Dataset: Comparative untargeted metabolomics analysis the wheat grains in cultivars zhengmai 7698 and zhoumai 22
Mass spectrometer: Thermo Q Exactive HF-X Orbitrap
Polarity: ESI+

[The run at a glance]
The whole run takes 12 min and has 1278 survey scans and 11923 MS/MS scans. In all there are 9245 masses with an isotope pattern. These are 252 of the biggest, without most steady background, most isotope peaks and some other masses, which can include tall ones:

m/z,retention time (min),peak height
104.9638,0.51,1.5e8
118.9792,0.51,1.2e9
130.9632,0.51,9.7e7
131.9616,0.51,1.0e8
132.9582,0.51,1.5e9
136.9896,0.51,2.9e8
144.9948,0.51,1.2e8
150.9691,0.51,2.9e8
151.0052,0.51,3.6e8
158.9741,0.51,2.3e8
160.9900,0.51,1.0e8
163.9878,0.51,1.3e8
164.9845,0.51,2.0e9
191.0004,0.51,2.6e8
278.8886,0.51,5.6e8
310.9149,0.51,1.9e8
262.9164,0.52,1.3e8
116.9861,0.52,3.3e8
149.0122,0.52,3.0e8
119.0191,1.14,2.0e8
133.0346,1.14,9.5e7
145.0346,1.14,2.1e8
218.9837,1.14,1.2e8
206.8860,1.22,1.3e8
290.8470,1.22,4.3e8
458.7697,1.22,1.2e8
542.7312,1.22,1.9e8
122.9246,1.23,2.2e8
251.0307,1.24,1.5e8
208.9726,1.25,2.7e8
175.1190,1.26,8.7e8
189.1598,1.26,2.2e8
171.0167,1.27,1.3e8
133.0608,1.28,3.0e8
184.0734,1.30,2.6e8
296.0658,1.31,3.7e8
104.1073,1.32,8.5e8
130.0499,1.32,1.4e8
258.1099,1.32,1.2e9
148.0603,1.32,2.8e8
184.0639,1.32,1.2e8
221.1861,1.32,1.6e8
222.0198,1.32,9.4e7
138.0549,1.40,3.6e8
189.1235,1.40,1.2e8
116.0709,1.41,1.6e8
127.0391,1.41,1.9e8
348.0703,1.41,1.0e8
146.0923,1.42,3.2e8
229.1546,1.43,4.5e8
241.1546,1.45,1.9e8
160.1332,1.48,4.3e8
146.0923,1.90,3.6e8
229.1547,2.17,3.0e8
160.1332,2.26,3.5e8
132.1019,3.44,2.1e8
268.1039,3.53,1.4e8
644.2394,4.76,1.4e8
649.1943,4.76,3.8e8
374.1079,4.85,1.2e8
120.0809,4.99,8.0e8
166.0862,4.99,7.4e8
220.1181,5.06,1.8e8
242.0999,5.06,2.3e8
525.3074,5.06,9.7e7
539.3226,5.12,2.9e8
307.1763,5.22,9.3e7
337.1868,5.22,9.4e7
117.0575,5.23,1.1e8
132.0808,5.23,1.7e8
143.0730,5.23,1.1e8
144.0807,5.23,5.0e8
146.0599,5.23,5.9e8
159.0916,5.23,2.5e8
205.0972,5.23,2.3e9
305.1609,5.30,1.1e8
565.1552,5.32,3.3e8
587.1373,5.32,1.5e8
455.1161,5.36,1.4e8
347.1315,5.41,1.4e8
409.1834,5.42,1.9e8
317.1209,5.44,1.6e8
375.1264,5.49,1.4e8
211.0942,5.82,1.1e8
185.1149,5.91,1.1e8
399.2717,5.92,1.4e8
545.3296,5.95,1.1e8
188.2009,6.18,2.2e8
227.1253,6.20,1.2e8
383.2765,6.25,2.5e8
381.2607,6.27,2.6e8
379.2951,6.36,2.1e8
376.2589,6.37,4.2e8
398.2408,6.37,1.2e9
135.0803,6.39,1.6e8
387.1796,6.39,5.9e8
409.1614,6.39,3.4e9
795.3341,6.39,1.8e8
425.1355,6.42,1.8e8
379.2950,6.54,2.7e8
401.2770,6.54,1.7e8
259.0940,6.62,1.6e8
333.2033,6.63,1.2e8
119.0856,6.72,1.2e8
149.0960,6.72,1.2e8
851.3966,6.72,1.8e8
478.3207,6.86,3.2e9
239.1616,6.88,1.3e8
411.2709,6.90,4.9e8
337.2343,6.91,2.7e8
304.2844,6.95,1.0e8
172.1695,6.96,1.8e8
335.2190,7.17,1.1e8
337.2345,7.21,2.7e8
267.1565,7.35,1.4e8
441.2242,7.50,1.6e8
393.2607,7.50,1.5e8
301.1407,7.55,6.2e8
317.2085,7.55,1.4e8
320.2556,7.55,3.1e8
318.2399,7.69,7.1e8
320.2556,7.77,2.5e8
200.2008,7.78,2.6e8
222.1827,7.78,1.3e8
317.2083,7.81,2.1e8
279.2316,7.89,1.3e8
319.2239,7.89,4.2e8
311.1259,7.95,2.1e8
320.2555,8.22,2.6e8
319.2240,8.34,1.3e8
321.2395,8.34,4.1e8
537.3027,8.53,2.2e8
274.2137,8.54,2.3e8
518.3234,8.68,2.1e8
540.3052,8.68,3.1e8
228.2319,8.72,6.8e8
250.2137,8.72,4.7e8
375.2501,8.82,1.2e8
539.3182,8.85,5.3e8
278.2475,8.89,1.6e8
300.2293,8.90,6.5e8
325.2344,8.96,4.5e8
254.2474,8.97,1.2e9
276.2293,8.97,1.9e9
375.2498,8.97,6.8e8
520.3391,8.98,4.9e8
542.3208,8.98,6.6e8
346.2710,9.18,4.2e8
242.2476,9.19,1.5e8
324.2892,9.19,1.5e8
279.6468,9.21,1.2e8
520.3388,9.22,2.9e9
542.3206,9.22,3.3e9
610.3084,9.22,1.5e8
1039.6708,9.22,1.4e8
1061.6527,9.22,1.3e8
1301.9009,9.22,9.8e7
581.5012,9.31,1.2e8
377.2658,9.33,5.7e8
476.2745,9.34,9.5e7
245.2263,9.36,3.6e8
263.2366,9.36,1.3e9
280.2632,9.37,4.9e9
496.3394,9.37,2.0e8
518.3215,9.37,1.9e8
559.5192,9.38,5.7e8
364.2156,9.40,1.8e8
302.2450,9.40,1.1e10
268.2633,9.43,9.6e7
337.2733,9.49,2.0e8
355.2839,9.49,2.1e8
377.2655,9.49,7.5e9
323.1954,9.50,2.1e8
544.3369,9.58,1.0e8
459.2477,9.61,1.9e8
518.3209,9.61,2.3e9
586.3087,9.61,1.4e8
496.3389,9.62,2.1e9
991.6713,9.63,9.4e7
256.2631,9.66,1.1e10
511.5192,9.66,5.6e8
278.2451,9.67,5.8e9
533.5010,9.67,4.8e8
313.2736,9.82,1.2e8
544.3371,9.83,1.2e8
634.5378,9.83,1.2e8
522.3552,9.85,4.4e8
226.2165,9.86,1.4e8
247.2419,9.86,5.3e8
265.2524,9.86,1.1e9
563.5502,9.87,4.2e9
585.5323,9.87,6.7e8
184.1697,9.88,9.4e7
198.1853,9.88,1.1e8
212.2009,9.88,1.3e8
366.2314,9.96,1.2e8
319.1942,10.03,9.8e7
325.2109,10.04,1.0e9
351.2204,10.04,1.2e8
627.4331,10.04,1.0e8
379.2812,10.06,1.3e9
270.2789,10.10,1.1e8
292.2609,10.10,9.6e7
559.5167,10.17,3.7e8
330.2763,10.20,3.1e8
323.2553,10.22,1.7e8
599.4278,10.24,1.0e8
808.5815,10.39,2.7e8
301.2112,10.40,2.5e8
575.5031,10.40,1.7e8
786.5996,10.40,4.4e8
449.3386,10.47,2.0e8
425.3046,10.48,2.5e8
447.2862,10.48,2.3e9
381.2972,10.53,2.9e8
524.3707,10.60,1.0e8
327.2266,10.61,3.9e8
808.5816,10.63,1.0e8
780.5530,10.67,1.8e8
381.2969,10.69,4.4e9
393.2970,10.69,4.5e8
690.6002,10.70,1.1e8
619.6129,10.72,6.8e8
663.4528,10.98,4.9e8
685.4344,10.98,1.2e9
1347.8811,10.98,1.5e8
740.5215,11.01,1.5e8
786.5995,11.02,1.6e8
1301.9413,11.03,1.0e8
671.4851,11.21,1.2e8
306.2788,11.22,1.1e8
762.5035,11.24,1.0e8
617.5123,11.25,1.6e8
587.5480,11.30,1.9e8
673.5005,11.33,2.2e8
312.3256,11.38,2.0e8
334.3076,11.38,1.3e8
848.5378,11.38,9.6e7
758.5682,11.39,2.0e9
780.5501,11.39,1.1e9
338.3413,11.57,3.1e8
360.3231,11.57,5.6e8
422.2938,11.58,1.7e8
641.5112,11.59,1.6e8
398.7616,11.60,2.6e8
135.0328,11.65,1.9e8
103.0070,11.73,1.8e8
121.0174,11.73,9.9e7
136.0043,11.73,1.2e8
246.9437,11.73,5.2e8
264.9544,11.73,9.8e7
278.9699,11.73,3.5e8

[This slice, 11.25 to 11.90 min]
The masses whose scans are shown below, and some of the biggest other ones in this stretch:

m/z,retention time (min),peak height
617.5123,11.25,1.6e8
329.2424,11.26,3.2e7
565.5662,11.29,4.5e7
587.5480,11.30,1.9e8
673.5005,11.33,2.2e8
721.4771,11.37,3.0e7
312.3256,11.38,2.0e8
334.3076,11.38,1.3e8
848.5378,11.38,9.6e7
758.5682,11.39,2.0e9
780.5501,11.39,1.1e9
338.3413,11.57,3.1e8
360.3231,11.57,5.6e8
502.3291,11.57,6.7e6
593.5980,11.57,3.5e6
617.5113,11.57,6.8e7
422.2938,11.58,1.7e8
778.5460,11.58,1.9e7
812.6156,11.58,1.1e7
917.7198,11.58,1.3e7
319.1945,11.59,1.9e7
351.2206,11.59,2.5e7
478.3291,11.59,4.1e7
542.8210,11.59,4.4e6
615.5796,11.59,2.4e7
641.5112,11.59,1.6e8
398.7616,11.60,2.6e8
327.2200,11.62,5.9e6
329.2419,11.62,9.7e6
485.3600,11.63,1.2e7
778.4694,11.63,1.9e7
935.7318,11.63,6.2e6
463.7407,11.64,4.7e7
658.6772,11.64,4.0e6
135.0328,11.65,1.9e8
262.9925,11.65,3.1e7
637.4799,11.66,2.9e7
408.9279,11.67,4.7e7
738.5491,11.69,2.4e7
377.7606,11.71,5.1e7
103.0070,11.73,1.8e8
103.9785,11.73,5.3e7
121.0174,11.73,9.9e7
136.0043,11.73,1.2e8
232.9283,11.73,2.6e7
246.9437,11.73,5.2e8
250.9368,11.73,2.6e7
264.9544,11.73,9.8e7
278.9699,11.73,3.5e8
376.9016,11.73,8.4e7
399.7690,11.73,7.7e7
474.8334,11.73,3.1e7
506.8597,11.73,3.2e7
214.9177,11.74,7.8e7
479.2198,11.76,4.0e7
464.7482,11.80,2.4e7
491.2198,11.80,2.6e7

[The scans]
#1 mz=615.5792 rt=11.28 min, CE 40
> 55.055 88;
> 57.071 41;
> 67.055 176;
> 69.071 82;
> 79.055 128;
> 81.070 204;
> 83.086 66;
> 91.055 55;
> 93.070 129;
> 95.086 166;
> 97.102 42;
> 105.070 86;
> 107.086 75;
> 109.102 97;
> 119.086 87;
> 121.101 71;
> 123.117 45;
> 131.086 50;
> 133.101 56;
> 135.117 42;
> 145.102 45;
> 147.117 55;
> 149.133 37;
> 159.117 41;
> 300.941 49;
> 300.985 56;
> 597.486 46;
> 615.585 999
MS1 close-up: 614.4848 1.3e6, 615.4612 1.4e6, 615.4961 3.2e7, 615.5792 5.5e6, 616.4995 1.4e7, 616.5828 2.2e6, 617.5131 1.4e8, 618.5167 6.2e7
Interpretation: [M+Na]+ of C38H76N2O2; a weak lead is CCCCCCCCCCCCCCCCCC(=O)NCCNC(=O)CCCCCCCCCCCCCCCCC or something close to it. This ion alone may not settle the call. Estimated probability 0.60. The spectrum may be mixed.
Annotated peaks: 615.585: precursor; 159.117: C12H15+; 149.133: C11H17+; 147.117: C11H15+; 145.102: C11H13+; 135.117: C10H15+; 133.101: C10H13+; 131.086: C10H11+; 123.117: C9H15+; 121.101: C9H13+; 119.086: C9H11+; 109.102: C8H13+; 107.086: C8H11+; 105.070: C8H9+; 97.102: C7H13+; 95.086: C7H11+; 93.070: C7H9+; 91.055: C7H7+; 83.086: C6H11+; 81.070: C6H9+; 79.055: C6H7+; 69.071: C5H9+; 67.055: C5H7+; 57.071: C4H9+; 55.055: C4H7+

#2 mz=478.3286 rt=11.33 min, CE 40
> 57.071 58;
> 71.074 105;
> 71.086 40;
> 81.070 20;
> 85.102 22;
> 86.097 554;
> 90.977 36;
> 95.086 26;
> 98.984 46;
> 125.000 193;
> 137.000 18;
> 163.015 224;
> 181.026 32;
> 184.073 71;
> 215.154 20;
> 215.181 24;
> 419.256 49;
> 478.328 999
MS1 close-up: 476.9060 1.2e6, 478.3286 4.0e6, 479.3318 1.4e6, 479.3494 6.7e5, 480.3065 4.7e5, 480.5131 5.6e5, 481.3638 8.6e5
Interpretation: Lipid LPC 16:0 (C24H50NO7P, [M+H-H2O]+); chains and positions are not fixed. Estimated probability 0.93.
Annotated peaks: 478.328: precursor; 419.256: C21H40O6P+ loss of C3H9N; 215.181: C16H23+; 184.073: C5H15NO4P+; 181.026: C5H10O5P+; 163.015: C5H8O4P+; 125.000: C2H6O4P+; 98.984: H4O4P+; 95.086: C7H11+; 86.097: C5H12N+; 85.102: C6H13+; 71.086: C5H11+; 57.071: C4H9+

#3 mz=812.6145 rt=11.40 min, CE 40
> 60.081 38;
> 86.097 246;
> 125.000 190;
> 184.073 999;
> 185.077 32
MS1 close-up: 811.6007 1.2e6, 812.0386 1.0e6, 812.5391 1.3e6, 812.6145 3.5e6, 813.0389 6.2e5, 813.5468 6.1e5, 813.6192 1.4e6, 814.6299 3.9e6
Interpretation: Lipid PC 38:3 (C46H86NO8P, [M+H]+); chains and positions are not fixed. Estimated probability 0.98.
Annotated peaks: 184.073: C5H15NO4P+; 125.000: C2H6O4P+; 86.097: C5H12N+

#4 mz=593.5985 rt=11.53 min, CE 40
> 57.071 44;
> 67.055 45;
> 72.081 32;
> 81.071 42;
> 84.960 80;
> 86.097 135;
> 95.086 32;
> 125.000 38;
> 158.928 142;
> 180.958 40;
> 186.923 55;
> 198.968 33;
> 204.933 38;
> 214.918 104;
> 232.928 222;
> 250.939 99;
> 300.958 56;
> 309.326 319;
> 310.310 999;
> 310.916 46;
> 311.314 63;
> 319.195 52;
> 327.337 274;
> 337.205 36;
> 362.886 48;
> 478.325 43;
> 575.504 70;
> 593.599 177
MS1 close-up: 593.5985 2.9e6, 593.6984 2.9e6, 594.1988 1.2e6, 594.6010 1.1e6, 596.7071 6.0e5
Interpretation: This mass peaks at the same time as that of scan 1, and the two masses fit one molecule, C38H76N2O2, as [M+Na]+ there and [M+H]+ here. [M+H]+ of C38H76N2O2; a weak lead is CCCCCCCCCCCCCCCCCC(=O)NCCNC(=O)CCCCCCCCCCCCCCCCC or something close to it. Estimated probability 0.68. Likely class: Fatty Acyls. The spectrum may be mixed.
Annotated peaks: 593.599: precursor; 327.337: C20H43N2O+; 310.310: C20H40NO+; 309.326: C20H41N2+; 86.097: C5H12N+; 81.071: C6H9+; 67.055: C5H7+; 57.071: C4H9+

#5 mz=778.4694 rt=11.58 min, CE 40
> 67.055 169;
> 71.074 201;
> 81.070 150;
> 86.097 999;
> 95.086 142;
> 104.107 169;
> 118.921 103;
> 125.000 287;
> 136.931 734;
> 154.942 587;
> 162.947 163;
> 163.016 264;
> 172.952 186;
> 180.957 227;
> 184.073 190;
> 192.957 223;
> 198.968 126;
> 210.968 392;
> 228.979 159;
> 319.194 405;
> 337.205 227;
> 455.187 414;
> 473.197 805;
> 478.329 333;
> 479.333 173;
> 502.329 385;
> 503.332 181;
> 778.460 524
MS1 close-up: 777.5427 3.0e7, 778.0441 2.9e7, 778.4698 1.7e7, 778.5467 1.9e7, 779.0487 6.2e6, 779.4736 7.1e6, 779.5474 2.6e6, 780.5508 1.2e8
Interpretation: Small ions: 104.107 C5H14NO+, 95.086 C7H11+, 86.097 C5H12N+, 81.070 C6H9+, 67.055 C5H7+. Often a marker: 104.107 (choline); isomers are possible. The spectrum may be mixed.

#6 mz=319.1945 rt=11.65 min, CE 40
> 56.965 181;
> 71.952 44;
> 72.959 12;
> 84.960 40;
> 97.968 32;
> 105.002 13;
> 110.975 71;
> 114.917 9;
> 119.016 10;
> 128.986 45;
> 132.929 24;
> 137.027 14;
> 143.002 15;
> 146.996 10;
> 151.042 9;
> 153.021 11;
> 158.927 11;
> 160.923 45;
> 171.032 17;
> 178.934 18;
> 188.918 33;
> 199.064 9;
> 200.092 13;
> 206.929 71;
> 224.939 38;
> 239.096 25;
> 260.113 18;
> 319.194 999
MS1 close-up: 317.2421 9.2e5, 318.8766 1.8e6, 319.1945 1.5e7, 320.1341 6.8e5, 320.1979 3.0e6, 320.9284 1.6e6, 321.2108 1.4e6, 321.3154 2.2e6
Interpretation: Likely calcium adduct ion: CaC18H31O2+. Estimated probability 0.55.

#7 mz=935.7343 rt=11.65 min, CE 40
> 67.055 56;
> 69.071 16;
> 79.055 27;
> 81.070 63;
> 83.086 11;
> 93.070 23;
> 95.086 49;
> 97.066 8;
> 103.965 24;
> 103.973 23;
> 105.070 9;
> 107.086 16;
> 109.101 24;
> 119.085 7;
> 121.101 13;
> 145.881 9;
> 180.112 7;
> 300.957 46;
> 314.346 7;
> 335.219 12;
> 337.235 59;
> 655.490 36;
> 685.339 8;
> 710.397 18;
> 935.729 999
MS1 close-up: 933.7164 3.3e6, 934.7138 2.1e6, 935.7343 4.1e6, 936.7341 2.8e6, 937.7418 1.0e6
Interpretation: Ion formula probably C57H100NaO8+. Estimated probability 0.63.
Annotated peaks: 935.729: precursor; 655.490: C39H68NaO6+; 337.235: C18H34NaO4+; 335.219: C18H32NaO4+; 121.101: C9H13+; 119.085: C9H11+; 109.101: C8H13+; 107.086: C8H11+; 105.070: C8H9+; 97.066: C6H9O+; 95.086: C7H11+; 93.070: C7H9+; 83.086: C6H11+; 81.070: C6H9+; 79.055: C6H7+; 69.071: C5H9+; 67.055: C5H7+

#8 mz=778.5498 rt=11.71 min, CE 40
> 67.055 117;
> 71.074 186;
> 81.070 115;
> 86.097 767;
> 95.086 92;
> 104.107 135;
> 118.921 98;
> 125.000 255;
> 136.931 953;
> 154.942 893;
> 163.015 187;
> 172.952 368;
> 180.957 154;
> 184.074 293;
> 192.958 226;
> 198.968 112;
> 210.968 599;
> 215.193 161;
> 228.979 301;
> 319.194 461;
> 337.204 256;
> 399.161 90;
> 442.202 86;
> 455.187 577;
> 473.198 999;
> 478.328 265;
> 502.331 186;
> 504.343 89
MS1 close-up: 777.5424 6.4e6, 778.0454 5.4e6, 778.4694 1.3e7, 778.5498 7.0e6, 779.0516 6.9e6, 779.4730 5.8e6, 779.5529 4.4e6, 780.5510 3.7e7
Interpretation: Small ions: 104.107 C5H14NO+, 95.086 C7H11+, 86.097 C5H12N+, 81.070 C6H9+, 67.055 C5H7+. The spectrum may be mixed.

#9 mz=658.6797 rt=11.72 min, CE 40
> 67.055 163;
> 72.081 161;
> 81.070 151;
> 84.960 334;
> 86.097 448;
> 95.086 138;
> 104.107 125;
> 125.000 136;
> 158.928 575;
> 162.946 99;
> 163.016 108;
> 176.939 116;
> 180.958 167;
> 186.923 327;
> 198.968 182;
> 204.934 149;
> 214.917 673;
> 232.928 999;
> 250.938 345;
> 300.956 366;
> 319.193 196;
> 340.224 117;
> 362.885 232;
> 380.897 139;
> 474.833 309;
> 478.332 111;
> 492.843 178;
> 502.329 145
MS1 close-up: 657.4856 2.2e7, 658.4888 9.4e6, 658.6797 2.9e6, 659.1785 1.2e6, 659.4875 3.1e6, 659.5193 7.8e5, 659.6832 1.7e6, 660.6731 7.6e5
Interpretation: Likely inorganic or metal-containing ion. Estimated probability 0.65. The spectrum may be mixed.

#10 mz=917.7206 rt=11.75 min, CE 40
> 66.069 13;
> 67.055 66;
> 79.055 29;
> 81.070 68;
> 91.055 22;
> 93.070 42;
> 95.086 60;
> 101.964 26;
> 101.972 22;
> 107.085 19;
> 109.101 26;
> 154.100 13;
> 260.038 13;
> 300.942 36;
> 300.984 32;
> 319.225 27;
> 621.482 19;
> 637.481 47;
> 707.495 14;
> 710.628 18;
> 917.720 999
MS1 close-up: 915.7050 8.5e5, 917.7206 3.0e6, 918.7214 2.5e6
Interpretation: Ion formula probably C57H98NaO7+.
Annotated peaks: 917.720: precursor; 637.481: C39H66NaO5+; 319.225: C18H32NaO3+; 109.101: C8H13+; 107.085: C8H11+; 95.086: C7H11+; 93.070: C7H9+; 91.055: C7H7+; 81.070: C6H9+; 79.055: C6H7+; 67.055: C5H7+

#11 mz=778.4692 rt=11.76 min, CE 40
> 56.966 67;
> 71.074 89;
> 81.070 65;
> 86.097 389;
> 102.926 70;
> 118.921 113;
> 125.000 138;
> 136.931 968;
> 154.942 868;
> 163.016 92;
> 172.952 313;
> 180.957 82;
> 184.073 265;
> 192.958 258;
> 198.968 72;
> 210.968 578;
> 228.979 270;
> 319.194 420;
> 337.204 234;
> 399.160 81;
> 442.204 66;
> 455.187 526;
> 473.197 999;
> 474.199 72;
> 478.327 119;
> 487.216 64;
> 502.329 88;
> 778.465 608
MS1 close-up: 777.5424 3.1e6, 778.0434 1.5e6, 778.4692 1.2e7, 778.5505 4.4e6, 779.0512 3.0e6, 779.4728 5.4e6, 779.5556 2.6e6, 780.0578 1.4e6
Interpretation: Small ions: 86.097 C5H12N+, 81.070 C6H9+.

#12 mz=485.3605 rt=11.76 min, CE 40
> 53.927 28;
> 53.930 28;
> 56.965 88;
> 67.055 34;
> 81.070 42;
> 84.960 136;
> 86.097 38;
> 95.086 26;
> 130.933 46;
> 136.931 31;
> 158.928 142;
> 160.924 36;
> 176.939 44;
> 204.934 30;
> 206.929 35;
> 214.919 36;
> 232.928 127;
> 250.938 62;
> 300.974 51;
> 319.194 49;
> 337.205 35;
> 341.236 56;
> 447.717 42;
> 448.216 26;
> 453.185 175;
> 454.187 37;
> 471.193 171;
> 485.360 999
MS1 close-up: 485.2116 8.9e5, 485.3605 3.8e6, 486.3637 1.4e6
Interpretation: Small ions: 95.086 C7H11+, 86.097 C5H12N+, 81.070 C6H9+, 67.055 C5H7+. Often a marker: 86.097 (leucine or isoleucine immonium); isomers are possible.

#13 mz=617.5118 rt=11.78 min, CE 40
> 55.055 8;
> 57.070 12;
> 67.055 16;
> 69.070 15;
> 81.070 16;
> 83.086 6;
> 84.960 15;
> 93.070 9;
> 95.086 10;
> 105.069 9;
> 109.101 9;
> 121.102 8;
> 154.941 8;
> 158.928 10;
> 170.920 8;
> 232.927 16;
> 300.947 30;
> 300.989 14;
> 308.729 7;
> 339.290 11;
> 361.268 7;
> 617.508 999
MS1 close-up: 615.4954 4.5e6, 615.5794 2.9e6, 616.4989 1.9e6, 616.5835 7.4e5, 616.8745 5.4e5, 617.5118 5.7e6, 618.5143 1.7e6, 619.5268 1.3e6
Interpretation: Small ions: 121.102 C9H13+, 109.101 C8H13+, 95.086 C7H11+, 93.070 C7H9+, 83.086 C6H11+, 81.070 C6H9+, 69.070 C5H9+, 67.055 C5H7+, 57.070 C4H9+, 55.055 C4H7+.

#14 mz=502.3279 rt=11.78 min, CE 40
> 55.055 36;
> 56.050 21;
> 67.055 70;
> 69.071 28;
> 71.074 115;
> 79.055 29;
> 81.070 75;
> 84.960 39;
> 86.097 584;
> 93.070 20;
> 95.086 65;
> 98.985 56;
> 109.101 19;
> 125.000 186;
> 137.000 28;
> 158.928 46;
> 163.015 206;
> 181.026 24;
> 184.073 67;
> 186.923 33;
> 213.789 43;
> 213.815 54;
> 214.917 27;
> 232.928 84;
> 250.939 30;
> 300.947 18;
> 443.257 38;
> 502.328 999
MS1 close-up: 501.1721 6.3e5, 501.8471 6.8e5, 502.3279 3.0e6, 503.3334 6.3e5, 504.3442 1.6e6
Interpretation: C26H49NO6P+; most likely C26H48NO6P as [M+H]+. No structure assigned. Estimated probability 0.70. Likely class: Glycerophospholipids.
Annotated peaks: 502.328: precursor; 443.257: C23H40O6P+ loss of C3H9N; 184.073: C5H15NO4P+; 181.026: C5H10O5P+; 163.015: C5H8O4P+; 137.000: C3H6O4P+; 125.000: C2H6O4P+; 98.985: H4O4P+; 95.086: C7H11+; 86.097: C5H12N+; 81.070: C6H9+; 79.055: C6H7+; 69.071: C5H9+; 67.055: C5H7+; 55.055: C4H7+

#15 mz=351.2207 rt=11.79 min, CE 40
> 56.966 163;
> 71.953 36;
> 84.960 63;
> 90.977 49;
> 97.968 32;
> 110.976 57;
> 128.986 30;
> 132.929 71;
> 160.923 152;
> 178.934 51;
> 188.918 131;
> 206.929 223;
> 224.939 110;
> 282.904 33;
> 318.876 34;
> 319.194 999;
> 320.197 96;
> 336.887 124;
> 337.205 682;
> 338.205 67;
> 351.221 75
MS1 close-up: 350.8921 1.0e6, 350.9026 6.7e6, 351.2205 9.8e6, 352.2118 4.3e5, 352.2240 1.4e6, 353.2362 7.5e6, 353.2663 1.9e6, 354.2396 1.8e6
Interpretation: Mass differences fit CH4O to 319.194.

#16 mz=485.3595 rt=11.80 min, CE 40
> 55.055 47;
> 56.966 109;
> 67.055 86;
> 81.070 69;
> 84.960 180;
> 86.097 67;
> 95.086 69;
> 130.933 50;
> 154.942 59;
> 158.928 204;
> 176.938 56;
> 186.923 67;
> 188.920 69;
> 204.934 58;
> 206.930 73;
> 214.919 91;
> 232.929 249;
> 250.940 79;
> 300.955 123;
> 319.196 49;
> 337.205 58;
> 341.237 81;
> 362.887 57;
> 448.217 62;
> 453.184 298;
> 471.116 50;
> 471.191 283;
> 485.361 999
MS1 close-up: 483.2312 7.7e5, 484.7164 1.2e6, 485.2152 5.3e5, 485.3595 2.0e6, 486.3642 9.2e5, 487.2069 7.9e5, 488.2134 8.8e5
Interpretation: Small ions: 95.086 C7H11+, 86.097 C5H12N+, 81.070 C6H9+, 67.055 C5H7+, 55.055 C4H7+. Often a marker: 86.097 (leucine or isoleucine immonium); isomers are possible.

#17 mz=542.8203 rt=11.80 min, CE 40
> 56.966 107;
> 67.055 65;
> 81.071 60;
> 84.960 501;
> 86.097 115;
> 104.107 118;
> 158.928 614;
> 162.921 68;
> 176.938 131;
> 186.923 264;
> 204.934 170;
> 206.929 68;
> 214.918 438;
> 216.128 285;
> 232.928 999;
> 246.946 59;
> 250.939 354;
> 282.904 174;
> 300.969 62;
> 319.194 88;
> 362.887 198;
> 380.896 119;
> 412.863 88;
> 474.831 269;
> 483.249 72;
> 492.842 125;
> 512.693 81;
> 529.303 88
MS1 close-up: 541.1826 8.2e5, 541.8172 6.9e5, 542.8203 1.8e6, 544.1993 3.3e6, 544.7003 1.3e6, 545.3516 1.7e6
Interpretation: Likely inorganic or metal-containing ion. Estimated probability 0.65.

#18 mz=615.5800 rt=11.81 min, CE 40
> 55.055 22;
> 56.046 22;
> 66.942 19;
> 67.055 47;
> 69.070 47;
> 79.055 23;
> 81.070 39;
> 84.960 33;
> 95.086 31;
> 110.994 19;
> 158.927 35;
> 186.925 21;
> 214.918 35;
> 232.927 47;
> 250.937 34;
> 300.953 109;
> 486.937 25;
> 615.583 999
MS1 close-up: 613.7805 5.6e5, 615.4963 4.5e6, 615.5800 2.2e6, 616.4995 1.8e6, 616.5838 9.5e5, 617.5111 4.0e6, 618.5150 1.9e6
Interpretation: Small ions: 95.086 C7H11+, 81.070 C6H9+, 79.055 C6H7+, 69.070 C5H9+, 67.055 C5H7+, 55.055 C4H7+. The spectrum may be mixed.

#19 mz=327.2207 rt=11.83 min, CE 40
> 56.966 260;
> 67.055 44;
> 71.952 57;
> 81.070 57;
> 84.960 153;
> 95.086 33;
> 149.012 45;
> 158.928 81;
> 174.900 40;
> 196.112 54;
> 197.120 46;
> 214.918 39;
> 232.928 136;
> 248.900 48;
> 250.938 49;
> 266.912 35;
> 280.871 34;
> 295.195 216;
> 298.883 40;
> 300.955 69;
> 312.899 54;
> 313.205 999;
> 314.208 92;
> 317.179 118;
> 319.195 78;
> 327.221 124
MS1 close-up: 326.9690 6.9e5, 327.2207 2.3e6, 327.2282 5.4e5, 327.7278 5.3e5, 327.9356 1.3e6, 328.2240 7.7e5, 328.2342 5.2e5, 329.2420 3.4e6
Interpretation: Small ions: 81.070 C6H9+. The spectrum may be mixed.

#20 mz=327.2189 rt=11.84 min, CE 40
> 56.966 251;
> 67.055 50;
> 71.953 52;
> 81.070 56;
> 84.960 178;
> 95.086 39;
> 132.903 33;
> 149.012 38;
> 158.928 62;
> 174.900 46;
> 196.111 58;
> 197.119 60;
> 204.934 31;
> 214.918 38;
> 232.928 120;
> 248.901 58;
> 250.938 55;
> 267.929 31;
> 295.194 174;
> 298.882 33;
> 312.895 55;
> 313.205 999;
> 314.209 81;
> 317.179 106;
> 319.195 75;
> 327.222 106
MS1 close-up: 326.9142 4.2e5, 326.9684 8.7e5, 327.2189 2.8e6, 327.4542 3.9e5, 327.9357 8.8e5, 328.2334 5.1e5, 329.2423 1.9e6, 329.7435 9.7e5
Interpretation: Mass differences fit CH4O to 295.194. Small ions: 81.070 C6H9+.

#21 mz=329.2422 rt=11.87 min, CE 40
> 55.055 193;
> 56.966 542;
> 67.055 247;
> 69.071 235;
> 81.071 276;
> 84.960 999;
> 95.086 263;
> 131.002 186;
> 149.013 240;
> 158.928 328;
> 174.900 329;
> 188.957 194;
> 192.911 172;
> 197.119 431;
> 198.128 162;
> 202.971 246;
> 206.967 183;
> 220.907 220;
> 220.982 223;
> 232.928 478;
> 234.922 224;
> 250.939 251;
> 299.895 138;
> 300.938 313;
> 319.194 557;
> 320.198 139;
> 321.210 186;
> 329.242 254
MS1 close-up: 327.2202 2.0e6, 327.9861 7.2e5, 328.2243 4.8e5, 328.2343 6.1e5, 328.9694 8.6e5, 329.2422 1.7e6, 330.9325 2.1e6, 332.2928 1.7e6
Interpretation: Small ions: 95.086 C7H11+, 81.071 C6H9+, 69.071 C5H9+, 67.055 C5H7+, 55.055 C4H7+.

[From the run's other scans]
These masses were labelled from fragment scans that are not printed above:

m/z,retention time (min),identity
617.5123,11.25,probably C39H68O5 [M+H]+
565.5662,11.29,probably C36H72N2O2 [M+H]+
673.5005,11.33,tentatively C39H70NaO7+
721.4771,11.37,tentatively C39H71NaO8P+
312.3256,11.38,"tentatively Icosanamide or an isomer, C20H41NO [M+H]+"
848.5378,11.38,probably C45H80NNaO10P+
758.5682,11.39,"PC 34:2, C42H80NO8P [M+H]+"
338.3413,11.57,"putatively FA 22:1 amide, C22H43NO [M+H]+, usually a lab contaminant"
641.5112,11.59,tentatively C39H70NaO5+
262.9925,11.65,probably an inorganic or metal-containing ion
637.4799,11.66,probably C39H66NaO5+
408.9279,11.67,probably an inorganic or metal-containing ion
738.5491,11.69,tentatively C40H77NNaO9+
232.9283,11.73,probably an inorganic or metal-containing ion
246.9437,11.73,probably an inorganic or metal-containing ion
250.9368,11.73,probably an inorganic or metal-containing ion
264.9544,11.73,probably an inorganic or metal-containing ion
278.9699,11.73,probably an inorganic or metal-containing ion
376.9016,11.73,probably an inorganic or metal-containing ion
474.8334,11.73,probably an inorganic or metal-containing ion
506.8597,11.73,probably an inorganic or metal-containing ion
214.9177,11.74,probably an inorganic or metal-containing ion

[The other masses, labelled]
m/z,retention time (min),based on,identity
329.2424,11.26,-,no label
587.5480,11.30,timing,probably [M+Na]+ of the molecule that gives 565.5662 (C36H72N2O2)
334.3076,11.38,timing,probably [M+Na]+ of the molecule that gives 312.3256 (tentatively Icosanamide or an isomer)
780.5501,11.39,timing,probably [M+Na]+ of the molecule that gives 758.5682 (PC 34:2)
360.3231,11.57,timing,"probably [M+Na]+ of the molecule that gives 338.3413 (putatively FA 22:1 amide), usually a lab contaminant"
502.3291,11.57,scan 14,probably C26H48NO6P [M+H]+
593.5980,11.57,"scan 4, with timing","probably [M+H]+ of the molecule that gives 615.5796 (C38H76N2O2), usually a lab contaminant"
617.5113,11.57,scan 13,no label
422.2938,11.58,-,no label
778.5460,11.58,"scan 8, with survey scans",probably an isotope peak of 777.5423
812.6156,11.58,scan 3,"PC 38:3, C46H86NO8P [M+H]+"
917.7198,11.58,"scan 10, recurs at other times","tentatively C57H98NaO7+ (perhaps background, or a peak's tail)"
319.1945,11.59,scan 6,probably a calcium adduct ion
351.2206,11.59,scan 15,no label
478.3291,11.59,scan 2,"LPC 16:0, C24H50NO7P [M+H-H2O]+"
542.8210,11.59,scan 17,probably an inorganic or metal-containing ion
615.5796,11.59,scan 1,"tentatively CCCCCCCCCCCCCCCCCC(=O)NCCNC(=O)CCCCCCCCCCCCCCCCC or an isomer, C38H76N2O2 [M+Na]+ (the spectrum may be mixed), usually a lab contaminant"
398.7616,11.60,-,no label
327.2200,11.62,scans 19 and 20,no label
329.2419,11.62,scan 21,no label
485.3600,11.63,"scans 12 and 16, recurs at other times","no label (perhaps background, or a peak's tail)"
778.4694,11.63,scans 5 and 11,no label
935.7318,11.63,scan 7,tentatively C57H100NaO8+
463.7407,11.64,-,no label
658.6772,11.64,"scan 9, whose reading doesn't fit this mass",no label
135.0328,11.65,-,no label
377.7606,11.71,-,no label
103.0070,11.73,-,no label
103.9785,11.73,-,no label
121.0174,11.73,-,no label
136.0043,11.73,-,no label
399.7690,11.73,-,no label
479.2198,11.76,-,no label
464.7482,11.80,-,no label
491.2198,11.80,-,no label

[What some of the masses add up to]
- At 11.29 min, 2 masses probably come from one molecule, C36H72N2O2: 565.5662 [M+H]+ and 587.5480 [M+Na]+.
- At 11.38 min, 2 masses probably come from one molecule, tentatively Icosanamide or an isomer (C20H41NO): 312.3256 [M+H]+ and 334.3076 [M+Na]+.
- At 11.39 min, 2 masses probably come from one molecule, PC 34:2 (C42H80NO8P): 758.5682 [M+H]+ and 780.5501 [M+Na]+.
- At 11.57 min, 2 masses probably come from one molecule, putatively FA 22:1 amide (C22H43NO), usually a lab contaminant: 338.3413 [M+H]+ and 360.3231 [M+Na]+.
- At 11.59 min, 2 masses probably come from one molecule, tentatively CCCCCCCCCCCCCCCCCC(=O)NCCNC(=O)CCCCCCCCCCCCCCCCC or an isomer (C38H76N2O2), usually a lab contaminant: 615.5796 [M+Na]+ and 593.5980 [M+H]+.